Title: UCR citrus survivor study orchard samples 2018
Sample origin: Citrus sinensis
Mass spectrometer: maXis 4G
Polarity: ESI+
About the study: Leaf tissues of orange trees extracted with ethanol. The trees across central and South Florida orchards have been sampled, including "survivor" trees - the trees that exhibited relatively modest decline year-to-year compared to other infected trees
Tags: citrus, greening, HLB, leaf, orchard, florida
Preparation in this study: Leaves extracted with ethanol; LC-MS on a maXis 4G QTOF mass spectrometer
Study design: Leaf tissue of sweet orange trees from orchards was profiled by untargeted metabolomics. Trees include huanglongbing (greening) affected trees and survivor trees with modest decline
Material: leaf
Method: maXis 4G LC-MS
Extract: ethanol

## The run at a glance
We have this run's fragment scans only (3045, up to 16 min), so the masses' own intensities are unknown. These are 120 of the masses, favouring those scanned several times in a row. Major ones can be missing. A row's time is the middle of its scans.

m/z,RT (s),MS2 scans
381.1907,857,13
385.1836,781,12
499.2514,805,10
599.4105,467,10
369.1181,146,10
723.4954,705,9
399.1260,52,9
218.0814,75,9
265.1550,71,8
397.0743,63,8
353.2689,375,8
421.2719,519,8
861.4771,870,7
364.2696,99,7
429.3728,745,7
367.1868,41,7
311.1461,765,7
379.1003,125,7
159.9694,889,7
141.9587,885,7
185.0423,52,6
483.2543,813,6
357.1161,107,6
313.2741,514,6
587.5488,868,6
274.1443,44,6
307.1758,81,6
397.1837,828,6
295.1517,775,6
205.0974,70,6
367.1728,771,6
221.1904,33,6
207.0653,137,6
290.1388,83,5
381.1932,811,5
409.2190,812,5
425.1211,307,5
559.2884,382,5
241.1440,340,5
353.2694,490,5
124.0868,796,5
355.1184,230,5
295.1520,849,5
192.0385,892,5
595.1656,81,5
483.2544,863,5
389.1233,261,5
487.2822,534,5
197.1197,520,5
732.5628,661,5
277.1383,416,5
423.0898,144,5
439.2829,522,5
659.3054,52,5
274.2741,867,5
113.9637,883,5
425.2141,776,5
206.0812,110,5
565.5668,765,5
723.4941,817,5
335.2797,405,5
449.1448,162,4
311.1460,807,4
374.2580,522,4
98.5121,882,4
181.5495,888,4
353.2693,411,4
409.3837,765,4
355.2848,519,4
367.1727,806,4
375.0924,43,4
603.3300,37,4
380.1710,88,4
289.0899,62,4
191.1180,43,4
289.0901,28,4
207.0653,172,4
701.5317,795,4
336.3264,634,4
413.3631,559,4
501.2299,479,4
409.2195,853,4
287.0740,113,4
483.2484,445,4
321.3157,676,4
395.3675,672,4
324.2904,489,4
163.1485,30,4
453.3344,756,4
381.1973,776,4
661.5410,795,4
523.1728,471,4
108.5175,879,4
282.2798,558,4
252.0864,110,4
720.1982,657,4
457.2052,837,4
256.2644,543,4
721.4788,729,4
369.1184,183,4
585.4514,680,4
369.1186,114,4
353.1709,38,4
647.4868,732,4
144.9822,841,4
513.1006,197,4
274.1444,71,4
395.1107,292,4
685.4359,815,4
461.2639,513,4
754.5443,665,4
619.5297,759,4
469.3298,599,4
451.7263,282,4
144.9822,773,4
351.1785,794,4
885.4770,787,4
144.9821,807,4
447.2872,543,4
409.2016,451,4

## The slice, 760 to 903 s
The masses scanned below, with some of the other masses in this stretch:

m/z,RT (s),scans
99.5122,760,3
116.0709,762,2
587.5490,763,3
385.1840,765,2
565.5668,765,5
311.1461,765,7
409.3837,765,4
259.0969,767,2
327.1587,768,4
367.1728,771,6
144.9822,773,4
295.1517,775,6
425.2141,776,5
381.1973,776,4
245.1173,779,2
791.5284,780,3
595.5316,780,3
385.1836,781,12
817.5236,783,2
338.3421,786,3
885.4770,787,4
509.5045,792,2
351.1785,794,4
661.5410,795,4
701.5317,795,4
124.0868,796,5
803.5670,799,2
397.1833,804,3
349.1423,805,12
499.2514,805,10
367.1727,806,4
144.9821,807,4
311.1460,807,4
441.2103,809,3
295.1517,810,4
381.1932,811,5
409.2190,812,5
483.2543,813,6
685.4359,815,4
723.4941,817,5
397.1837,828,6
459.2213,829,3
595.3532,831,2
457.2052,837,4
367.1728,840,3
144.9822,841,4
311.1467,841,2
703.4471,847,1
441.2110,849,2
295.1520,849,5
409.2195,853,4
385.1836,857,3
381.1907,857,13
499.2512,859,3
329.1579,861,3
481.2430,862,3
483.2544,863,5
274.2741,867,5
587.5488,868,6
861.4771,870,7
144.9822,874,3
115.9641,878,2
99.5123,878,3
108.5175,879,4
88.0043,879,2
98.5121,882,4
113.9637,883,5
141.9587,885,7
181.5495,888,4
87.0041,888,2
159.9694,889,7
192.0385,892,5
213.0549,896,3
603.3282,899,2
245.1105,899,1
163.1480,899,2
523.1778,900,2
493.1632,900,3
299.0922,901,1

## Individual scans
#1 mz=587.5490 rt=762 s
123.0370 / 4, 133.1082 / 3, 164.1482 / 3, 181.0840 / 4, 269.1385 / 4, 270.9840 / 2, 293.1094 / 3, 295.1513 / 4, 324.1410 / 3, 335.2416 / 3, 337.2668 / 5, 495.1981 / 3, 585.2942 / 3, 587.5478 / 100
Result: Best ion formula, uncertain: C36H72N2NaO2+. Another ion of the same compound would help confirm this.

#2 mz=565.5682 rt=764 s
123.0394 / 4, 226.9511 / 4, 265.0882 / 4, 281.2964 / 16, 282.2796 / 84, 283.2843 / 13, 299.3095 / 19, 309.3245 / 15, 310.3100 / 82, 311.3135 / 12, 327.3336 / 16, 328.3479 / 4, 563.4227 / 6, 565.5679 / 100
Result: Likely N-[2-(hexadecanoylamino)ethyl]octadecanamide, CCCCCCCCCCCCCCCCCC(=O)NCCNC(=O)CCCCCCCCCCCCCCC or a close isomer (C36H72N2O2, [M+H]+). A better scan would help confirm this.
Annotated peaks: 565.5679: precursor; 310.3100: C20H40NO+; 282.2796: C18H36NO+

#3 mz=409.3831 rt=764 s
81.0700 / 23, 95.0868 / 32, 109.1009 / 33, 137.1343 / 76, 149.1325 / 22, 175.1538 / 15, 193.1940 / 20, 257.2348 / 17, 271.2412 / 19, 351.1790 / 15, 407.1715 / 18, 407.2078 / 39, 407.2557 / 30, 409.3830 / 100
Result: Ion formula C30H49+; adduct and structure open. A better scan would help confirm this.

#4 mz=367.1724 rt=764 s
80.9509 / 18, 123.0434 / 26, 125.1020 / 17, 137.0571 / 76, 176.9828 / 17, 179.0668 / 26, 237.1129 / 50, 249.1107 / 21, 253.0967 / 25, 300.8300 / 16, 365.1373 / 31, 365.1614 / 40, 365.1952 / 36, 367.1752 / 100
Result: Unassigned.

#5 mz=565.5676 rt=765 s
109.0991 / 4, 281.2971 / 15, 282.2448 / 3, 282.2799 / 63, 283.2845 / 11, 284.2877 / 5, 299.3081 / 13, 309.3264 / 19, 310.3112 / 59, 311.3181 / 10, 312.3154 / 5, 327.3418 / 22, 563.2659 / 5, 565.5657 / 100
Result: Ion formula C36H73N2O2+; adduct and structure open. A better scan would help confirm this.

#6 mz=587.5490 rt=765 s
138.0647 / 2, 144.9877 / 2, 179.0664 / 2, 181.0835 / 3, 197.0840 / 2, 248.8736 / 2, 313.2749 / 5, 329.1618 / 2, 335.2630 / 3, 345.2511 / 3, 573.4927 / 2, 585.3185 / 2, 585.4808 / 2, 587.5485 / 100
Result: Elutes with scan 2, and together they fit one molecule, C36H72N2O2, as [M+H]+ there and [M+Na]+ here. So this ion is probably C36H72N2NaO2+.

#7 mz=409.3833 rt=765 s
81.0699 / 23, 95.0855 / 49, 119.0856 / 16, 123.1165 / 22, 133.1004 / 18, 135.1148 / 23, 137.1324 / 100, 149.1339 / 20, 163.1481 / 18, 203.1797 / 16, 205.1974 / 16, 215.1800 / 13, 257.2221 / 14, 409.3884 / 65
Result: Ranked ion formulas (unconfirmed): C30H49+, score 0.71. Assuming C30H49+: assigned product ions: 215.1800 C16H23+, 203.1797 C15H23+, 163.1481 C12H19+, 137.1324 C10H17+, 133.1004 C10H13+, 123.1165 C9H15+, 119.0856 C9H11+, 95.0855 C7H11+, 81.0699 C6H9+.

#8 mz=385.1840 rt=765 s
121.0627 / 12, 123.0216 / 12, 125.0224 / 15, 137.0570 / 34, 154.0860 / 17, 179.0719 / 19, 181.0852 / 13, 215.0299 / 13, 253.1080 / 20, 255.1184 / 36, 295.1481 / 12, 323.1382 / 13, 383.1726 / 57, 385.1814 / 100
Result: Small ions: 154.0860 C8H12NO2+.

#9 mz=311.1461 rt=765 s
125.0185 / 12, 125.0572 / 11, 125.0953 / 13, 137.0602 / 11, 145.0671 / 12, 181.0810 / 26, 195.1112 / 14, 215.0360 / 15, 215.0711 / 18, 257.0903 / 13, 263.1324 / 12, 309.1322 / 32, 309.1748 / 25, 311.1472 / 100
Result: Best ion formula, uncertain: C14H24NaO6+. A better scan would help confirm this.

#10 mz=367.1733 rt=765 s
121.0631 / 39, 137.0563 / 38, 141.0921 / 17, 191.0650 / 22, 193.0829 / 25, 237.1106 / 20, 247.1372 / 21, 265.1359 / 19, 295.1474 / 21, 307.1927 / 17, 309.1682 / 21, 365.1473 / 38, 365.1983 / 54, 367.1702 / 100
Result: No annotation.

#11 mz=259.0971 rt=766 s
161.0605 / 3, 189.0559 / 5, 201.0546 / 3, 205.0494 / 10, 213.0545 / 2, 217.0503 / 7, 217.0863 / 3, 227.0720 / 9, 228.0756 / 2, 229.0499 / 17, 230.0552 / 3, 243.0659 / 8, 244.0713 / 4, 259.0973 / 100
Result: Likely formula C15H14O4 ([M+H]+, ion C15H15O4+). Class: Coumarins and derivatives.
Structure candidates for C15H14O4 [M+H]+, most likely first: Xanthoxyletin, COc1c2c(cc3oc(=O)ccc13)OC(C)(C)C=C2, p=0.24; 5-Methoxyseselin, COc1cc2c(c3oc(=O)ccc13)C=CC(C)(C)O2, p=0.07; not listed, p=0.69
Annotated peaks: 259.0973: precursor; 243.0659: C14H11O4+ (loss of CH4); 229.0499: C13H9O4+ (loss of C2H6); 217.0863: C13H13O3+ (loss of C2H2O); 213.0545: C13H9O3+ (loss of C2H6O); 205.0494: C11H9O4+ (loss of C4H6); 201.0546: C12H9O3+ (loss of C3H6O); 161.0605: C10H9O2+ (loss of C5H6O2)

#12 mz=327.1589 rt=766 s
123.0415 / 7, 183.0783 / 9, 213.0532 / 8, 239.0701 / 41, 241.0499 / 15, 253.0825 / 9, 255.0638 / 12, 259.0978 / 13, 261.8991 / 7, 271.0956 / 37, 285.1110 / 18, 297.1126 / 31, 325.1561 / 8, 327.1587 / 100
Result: Likely formula C20H22O4 ([M+H]+, ion C20H23O4+).
Structure candidates for C20H22O4 [M+H]+, most likely first: Dentatin, C=CC(C)(C)c1c2c(c(OC)c3ccc(=O)oc13)C=CC(C)(C)O2, p=0.33; CC=CCc1c(C=Cc2ccc(O)c(OC)c2)cc(O)cc1OC, p=0.08; not listed, p=0.59
Annotated peaks: 327.1587: precursor; 297.1126: C18H17O4+ (loss of C2H6); 285.1110: C17H17O4+ (loss of C3H6); 271.0956: C16H15O4+ (loss of C4H8); 241.0499: C14H9O4+ (loss of C6H14); 239.0701: C15H11O3+ (loss of C5H12O)

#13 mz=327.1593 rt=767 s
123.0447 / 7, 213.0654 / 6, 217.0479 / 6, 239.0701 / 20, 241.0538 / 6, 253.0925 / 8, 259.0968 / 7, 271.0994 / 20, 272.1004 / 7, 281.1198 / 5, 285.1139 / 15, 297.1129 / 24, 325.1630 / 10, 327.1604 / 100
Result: Likely formula C20H22O4 ([M+H]+, ion C20H23O4+).

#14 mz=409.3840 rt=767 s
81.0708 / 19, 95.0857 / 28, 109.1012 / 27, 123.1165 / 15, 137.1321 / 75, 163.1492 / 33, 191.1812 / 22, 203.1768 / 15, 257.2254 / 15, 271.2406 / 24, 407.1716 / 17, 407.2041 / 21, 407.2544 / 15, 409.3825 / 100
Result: Ion formula C30H49+; adduct and structure open. A better scan would help confirm this.

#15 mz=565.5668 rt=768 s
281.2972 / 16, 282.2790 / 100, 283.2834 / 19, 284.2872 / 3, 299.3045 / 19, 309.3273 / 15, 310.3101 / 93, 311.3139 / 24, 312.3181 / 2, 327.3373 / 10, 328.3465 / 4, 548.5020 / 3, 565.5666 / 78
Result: Likely N-[2-(hexadecanoylamino)ethyl]octadecanamide, CCCCCCCCCCCCCCCCCC(=O)NCCNC(=O)CCCCCCCCCCCCCCC or a close isomer (C36H72N2O2, [M+H]+). Class: Fatty Acyls.
Annotated peaks: 565.5666: precursor; 327.3373: C20H43N2O+; 310.3101: C20H40NO+; 299.3045: C18H39N2O+; 282.2790: C18H36NO+

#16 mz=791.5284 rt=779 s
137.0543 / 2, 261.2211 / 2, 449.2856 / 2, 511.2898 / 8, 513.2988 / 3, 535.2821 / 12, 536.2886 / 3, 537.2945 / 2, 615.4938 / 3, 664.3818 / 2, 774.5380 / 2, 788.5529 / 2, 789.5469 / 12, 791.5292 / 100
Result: Losses from the precursor: C6H8O6 to 615.4938.

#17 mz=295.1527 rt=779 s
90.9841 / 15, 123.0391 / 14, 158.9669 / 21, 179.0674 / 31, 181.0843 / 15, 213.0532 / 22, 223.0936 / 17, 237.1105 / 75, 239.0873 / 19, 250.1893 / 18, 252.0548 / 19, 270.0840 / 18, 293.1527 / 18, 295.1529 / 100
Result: Best ion formula, uncertain: C14H24NaO5+. A better scan would help confirm this.

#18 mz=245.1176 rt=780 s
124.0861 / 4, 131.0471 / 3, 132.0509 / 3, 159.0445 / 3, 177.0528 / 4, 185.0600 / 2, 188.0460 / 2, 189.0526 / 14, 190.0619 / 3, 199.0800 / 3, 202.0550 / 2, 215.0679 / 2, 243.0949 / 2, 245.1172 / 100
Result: Ion formula C15H17O3+; adduct and structure open.

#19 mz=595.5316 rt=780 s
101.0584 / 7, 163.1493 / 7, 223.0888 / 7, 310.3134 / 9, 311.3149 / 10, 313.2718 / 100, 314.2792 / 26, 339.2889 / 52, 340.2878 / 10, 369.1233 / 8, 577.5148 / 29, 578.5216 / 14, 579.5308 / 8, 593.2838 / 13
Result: Ion formula C37H71O5+; adduct and structure open.

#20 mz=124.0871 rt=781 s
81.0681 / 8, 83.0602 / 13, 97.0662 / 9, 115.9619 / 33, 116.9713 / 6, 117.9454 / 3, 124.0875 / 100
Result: Ion formula C6H10N3+; adduct and structure open. A better scan would help confirm this.

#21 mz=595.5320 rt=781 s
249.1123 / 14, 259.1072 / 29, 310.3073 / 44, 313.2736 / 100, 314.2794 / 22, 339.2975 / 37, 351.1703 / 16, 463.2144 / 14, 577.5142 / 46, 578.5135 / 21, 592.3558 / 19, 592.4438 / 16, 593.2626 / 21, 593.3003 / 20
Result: Ion formula C37H71O5+; adduct and structure open. A better scan would help confirm this. Much of the strong signal is not assigned to this ion.

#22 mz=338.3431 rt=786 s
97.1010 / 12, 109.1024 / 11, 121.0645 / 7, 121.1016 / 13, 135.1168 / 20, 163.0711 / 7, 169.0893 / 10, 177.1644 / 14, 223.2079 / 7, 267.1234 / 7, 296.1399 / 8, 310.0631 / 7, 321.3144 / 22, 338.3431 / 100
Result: Ion formula C22H44NO+; adduct and structure open. A better scan would help confirm this.

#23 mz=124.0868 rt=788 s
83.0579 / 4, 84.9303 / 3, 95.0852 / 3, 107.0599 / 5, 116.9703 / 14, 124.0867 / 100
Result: Likely formula C6H9N3 ([M+H]+, ion C6H10N3+).

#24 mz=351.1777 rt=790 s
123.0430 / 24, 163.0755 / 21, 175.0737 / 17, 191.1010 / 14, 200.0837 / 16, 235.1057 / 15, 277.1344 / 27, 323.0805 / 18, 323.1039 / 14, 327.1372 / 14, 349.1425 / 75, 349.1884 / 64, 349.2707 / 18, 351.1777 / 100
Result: Best ion formula, uncertain: C17H28NaO6+. A better scan would help confirm this. Much of the strong signal is not assigned to this ion.

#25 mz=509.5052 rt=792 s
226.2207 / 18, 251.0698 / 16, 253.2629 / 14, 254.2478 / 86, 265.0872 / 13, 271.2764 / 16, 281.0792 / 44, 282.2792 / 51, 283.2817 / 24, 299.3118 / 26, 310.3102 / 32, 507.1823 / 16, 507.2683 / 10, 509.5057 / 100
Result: Best ion formula, uncertain: C32H65N2O2+. A better scan would help confirm this.

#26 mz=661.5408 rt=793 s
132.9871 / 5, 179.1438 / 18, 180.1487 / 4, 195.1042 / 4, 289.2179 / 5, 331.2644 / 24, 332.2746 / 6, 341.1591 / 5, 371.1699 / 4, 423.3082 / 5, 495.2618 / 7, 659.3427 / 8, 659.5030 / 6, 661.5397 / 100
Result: Best ion formula, uncertain: C41H73O6+.

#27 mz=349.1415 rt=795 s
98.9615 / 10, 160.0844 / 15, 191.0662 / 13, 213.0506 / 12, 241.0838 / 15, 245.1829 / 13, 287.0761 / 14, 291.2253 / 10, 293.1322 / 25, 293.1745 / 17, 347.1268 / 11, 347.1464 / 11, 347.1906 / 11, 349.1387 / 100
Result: Best ion formula, uncertain: C20H22NaO4+. A better scan would help confirm this.

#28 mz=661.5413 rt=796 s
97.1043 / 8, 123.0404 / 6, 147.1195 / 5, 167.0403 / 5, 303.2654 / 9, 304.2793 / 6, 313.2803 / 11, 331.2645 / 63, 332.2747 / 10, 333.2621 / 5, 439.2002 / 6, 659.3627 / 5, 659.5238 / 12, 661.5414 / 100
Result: Best ion formula, uncertain: C41H73O6+.

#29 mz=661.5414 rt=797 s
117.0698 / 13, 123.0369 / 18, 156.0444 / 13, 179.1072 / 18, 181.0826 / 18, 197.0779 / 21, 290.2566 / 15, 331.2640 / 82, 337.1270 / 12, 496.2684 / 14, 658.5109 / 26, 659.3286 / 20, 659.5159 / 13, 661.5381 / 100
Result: Best ion formula, uncertain: C41H73O6+. A better scan would help confirm this.

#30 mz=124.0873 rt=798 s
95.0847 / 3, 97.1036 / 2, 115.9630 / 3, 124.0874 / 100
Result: Best ion formula, uncertain: C6H10N3+. A better scan would help confirm this.

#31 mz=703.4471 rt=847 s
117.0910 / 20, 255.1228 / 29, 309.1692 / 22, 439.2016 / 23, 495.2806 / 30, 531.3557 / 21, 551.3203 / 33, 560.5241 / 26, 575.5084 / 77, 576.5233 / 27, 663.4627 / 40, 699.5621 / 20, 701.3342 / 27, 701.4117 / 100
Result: Small ions: 117.0910 C6H13O2+.

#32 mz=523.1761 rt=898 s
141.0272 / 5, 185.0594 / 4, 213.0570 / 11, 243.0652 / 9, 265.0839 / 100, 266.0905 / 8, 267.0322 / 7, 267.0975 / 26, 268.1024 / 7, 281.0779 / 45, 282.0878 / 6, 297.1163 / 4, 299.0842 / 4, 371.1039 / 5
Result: No confident match or formula.

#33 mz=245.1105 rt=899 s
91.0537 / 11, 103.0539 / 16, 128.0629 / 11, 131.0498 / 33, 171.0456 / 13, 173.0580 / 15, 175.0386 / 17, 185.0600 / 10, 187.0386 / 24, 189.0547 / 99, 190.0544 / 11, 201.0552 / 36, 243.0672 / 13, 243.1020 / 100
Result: Small ions: 103.0539 C8H7+, 91.0537 C7H7+.

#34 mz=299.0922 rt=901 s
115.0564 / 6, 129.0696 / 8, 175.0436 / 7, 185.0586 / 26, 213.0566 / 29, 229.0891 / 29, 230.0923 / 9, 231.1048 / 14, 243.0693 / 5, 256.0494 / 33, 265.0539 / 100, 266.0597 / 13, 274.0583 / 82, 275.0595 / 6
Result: Ion formula C17H15O5+; adduct and structure open. A better scan would help confirm this. Much of the strong signal is not assigned to this ion.

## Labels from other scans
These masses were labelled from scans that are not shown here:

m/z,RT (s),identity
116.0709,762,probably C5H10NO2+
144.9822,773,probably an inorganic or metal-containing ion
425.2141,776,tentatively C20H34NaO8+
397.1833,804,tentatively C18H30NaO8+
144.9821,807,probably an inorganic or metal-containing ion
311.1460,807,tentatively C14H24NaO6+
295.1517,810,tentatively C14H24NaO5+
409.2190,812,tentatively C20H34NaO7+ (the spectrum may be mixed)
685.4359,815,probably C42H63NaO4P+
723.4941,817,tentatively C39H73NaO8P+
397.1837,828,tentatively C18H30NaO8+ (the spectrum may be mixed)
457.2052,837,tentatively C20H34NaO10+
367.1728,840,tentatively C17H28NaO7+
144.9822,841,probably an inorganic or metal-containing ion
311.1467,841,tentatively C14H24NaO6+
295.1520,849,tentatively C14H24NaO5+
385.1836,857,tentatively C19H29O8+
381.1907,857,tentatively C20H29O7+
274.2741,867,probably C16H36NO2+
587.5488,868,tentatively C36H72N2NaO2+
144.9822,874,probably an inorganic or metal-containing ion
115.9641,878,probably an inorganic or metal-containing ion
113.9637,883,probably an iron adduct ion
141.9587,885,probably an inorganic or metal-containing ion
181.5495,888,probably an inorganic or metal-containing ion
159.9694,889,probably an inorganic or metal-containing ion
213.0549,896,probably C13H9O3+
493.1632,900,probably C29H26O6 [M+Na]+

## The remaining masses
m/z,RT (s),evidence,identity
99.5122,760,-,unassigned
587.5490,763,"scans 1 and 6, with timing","probably [M+Na]+ of the molecule that gives 565.5668 (likely N-[2-(hexadecanoylamino)ethyl]octadecanamide or an isomer), usually a lab contaminant"
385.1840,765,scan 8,unassigned
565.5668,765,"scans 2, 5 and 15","likely N-[2-(hexadecanoylamino)ethyl]octadecanamide or an isomer, C36H72N2O2 [M+H]+, usually a lab contaminant"
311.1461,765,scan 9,tentatively C14H24NaO6+
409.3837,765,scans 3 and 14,probably C30H49+
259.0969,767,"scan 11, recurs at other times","probably C15H14O4 [M+H]+ (perhaps background, or a peak's tail)"
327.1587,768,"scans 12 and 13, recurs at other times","probably C20H22O4 [M+H]+ (perhaps background, or a peak's tail)"
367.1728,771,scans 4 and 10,unassigned
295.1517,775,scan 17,tentatively C14H24NaO5+
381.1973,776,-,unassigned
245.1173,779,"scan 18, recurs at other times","probably C15H17O3+ (perhaps background, or a peak's tail)"
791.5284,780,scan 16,unassigned
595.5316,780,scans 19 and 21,probably C37H71O5+
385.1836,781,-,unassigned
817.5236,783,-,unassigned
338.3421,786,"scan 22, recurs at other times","probably C22H44NO+ (perhaps background, or a peak's tail)"
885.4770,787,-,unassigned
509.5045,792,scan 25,tentatively C32H65N2O2+
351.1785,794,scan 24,tentatively C17H28NaO6+ (the spectrum may be mixed)
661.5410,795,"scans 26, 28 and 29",tentatively C41H73O6+
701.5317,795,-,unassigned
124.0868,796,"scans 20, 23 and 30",probably C6H9N3 [M+H]+
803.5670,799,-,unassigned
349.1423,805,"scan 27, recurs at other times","tentatively C20H22NaO4+ (perhaps background, or a peak's tail)"
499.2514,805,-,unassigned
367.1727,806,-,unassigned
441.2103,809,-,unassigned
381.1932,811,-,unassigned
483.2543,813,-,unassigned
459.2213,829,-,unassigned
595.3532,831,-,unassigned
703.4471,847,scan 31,unassigned
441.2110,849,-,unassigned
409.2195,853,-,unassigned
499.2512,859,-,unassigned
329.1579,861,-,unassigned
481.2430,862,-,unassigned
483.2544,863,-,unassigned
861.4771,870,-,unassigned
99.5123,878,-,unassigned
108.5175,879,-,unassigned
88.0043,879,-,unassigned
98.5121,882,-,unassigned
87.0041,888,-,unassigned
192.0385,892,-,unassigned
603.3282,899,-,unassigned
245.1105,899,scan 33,unassigned
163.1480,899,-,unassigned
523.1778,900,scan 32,unassigned
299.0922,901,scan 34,probably C17H15O5+ (the spectrum may be mixed)

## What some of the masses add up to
- At 765 s, 2 masses probably come from one molecule, likely N-[2-(hexadecanoylamino)ethyl]octadecanamide or an isomer (C36H72N2O2), usually a lab contaminant: 565.5668 [M+H]+ and 587.5490 [M+Na]+.